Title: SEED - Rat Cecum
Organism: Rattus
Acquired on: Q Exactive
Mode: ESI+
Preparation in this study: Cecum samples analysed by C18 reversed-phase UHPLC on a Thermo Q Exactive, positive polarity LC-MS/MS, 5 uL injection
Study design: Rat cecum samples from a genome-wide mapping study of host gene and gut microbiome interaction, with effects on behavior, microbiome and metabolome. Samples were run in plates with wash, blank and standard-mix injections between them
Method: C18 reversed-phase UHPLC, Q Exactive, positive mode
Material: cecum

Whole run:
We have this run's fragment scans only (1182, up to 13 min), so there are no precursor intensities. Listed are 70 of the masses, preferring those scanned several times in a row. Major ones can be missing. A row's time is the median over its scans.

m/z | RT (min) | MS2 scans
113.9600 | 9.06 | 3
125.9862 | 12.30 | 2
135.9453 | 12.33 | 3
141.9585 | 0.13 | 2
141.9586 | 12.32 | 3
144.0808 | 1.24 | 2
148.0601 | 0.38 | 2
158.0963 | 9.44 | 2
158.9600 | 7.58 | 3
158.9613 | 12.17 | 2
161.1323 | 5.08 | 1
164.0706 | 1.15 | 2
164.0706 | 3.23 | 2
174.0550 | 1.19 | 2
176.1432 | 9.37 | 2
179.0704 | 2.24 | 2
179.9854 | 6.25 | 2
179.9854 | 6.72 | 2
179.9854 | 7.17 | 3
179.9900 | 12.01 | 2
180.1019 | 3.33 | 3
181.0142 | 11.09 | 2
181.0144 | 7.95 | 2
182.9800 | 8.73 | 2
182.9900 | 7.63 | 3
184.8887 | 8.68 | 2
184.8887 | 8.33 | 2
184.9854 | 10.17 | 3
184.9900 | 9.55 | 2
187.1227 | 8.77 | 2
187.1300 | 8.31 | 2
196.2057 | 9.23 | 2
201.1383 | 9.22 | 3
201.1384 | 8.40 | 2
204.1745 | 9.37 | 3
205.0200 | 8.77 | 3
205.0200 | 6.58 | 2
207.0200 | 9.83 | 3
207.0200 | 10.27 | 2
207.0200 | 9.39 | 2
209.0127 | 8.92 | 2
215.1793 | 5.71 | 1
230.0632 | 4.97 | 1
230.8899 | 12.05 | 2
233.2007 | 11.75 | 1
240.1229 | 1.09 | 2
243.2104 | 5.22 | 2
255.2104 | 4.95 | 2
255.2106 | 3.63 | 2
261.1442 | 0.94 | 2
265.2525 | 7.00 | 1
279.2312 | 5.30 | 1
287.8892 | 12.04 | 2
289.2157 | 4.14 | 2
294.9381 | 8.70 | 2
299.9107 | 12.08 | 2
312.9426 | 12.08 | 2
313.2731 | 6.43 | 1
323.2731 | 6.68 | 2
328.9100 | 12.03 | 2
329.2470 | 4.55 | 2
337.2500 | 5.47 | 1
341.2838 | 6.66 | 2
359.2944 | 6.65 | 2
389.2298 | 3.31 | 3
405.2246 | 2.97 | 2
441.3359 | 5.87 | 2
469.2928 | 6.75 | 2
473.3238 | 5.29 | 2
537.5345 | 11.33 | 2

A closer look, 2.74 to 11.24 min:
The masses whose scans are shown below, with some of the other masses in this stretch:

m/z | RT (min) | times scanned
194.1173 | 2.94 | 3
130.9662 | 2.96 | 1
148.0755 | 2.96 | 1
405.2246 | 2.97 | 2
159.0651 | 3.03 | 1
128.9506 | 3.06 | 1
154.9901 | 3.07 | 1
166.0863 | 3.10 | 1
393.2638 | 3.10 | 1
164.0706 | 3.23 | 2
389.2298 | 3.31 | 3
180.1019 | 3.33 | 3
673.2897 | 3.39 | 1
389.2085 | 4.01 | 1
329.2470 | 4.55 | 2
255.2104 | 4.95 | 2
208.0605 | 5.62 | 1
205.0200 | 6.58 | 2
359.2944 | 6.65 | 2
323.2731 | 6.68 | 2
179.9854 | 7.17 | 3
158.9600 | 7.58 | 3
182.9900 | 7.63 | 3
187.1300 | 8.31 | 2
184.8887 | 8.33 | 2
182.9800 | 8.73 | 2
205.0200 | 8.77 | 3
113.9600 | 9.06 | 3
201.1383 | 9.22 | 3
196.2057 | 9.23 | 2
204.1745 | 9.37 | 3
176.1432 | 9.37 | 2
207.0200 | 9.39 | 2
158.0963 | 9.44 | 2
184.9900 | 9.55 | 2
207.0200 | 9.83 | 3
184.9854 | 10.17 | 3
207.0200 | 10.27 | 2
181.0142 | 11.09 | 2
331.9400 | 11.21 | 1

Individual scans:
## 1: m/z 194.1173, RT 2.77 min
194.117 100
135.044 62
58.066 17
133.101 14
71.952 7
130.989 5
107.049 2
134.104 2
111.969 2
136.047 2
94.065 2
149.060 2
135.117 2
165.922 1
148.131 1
Tentatively (4-carboxyphenyl)methyl-trimethylazanium, C[N+](C)(C)Cc1ccc(C(=O)O)cc1 (C11H16NO2, [M]+). (p = 0.55).
Ranked candidates for C11H16NO2 [M]+: (4-carboxyphenyl)methyl-trimethylazanium, C[N+](C)(C)Cc1ccc(C(=O)O)cc1 0.55; (3-carboxyphenyl)methyl-trimethylazanium, C[N+](C)(C)Cc1cccc(C(=O)O)c1 0.06; none of these 0.39
Assigned peaks: 58.066 C3H8N+; 133.101 C10H13+; 135.044 C8H7O2+; 194.117 C11H16NO2+ precursor

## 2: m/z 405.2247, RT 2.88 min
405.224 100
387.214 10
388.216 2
C21H34NaO6+; most likely C21H34O6 as [M+Na]+. No structure assigned. (p = 0.98).
Ranked candidates for C21H34O6 [M+Na]+: Sarcostin, CC(O)C1(O)CCC2(O)C3(O)CC=C4CC(O)CCC4(C)C3CC(O)C12C 0.16; CC(O)C1(O)CCC2(O)C3CC=C4CC(O)CCC4(C)C3C(O)C2(O)C1C 0.03; none of these 0.81
Assigned peaks: 387.214 C21H32NaO5+; 405.224 C21H34NaO6+ precursor

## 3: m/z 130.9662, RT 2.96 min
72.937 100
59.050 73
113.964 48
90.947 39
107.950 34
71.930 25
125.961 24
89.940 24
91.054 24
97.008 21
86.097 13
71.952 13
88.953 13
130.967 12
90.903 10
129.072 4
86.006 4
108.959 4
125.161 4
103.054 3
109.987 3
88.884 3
Likely inorganic or metal-containing ion. (p = 0.80)

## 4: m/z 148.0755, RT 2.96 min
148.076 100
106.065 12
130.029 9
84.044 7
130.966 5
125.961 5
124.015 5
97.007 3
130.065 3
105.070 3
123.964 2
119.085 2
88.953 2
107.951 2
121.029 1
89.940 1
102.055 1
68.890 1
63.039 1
Composition C9H10NO+; not identified further.

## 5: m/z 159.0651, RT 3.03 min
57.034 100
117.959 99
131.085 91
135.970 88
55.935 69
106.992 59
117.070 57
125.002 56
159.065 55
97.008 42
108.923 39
Tentative composition C7H11O4+. This scan alone may not settle the call.

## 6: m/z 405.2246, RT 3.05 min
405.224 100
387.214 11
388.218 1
C21H34NaO6+; most likely C21H34O6 as [M+Na]+. No structure assigned. (p = 0.98).
Ranked candidates for C21H34O6 [M+Na]+: Sarcostin, CC(O)C1(O)CCC2(O)C3(O)CC=C4CC(O)CCC4(C)C3CC(O)C12C 0.16; CC(O)C1(O)CCC2(O)C3CC=C4CC(O)CCC4(C)C3C(O)C2(O)C1C 0.03; none of these 0.81
Assigned peaks: 387.214 C21H32NaO5+; 405.224 C21H34NaO6+ precursor

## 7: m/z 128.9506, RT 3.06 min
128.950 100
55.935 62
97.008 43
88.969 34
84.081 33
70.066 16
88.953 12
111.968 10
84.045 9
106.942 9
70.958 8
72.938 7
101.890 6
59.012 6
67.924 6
Likely inorganic or metal-containing ion. (p = 0.80)

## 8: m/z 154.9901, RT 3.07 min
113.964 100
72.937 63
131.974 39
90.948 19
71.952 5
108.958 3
Likely inorganic or metal-containing ion. (p = 0.80)

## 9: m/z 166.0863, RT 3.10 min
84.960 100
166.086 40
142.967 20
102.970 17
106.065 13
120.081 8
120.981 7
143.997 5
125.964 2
Composition C9H12NO2+; not identified further. Some main peaks are unassigned, so the spectrum may be mixed.

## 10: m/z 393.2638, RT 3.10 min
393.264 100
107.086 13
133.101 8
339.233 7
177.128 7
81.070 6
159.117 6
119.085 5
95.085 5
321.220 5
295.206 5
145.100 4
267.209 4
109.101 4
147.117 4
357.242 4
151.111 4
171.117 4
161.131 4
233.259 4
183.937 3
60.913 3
Tentative composition C23H37O5+. (p = 0.85).
Assigned peaks: 81.070 C6H9+; 95.085 C7H11+; 107.086 C8H11+; 109.101 C8H13+; 119.085 C9H11+; 133.101 C10H13+; 145.100 C11H13+; 147.117 C11H15+; 151.111 C10H15O+; 159.117 C12H15+; 161.131 C12H17+; 171.117 C13H15+; 177.128 C12H17O+; 295.206 C21H27O+; 321.220 C23H29O+; 357.242 C23H33O3+; 393.264 C23H37O5+ precursor

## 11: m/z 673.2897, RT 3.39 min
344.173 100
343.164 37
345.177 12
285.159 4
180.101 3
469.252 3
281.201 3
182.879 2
Ranked ion formulas (unconfirmed): C41H41N2O7+ 0.16.

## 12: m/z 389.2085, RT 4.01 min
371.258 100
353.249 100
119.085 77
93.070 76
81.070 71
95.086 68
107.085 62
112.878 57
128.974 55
C21H34KO4+; most likely C21H34O4 as [M+K]+. No structure assigned. This ion alone may not settle the call. (p = 0.71).
Assigned peaks: 81.070 C6H9+; 93.070 C7H9+; 95.086 C7H11+; 107.085 C8H11+; 119.085 C9H11+

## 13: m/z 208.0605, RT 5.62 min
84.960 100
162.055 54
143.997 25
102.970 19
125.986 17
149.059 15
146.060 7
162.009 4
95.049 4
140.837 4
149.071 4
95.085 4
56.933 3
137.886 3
C10H10NO4+; most likely C10H9NO4 as [M+H]+. No structure assigned. Some main peaks are unassigned, so the spectrum may be mixed.

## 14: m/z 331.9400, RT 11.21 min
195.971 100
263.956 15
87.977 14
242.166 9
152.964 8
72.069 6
Likely inorganic or metal-containing ion. (p = 0.80)

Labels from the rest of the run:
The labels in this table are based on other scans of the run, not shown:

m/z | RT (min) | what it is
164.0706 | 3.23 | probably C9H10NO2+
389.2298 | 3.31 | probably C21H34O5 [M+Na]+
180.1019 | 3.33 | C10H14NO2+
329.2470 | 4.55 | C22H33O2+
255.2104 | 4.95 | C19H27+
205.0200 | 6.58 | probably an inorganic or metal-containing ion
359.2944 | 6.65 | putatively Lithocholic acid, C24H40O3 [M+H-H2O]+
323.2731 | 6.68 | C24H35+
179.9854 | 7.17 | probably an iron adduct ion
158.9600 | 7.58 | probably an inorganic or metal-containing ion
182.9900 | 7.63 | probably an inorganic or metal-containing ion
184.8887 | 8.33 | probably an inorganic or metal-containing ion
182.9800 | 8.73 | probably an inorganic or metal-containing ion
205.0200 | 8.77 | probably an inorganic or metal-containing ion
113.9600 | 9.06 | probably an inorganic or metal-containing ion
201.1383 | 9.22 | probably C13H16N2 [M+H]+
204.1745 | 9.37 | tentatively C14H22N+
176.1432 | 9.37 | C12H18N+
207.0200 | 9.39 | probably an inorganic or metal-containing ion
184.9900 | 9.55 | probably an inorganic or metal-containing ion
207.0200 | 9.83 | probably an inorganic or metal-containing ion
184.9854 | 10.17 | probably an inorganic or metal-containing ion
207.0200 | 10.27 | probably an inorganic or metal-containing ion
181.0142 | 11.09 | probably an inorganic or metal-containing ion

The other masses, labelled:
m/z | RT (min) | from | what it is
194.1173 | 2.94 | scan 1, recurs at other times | tentatively (4-carboxyphenyl)methyl-trimethylazanium, C11H16NO2 [M]+, usually a lab contaminant (perhaps background, or a peak's tail)
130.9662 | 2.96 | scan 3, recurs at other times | probably an inorganic or metal-containing ion (perhaps background, or a peak's tail)
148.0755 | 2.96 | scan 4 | probably C9H10NO+
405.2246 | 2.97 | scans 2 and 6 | probably C21H34O6 [M+Na]+
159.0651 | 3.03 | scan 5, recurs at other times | tentatively C7H11O4+ (perhaps background, or a peak's tail)
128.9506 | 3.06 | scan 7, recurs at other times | probably an inorganic or metal-containing ion (perhaps background, or a peak's tail)
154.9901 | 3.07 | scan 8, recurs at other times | probably an inorganic or metal-containing ion (perhaps background, or a peak's tail)
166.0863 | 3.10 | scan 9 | probably C9H12NO2+ (the spectrum may be mixed)
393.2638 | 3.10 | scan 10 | tentatively C23H37O5+
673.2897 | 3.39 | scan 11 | no label
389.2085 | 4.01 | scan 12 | probably C21H34O4 [M+K]+
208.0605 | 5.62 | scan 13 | probably C10H9NO4 [M+H]+ (the spectrum may be mixed)
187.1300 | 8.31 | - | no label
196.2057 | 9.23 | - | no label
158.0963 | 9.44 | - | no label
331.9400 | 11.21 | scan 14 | probably an inorganic or metal-containing ion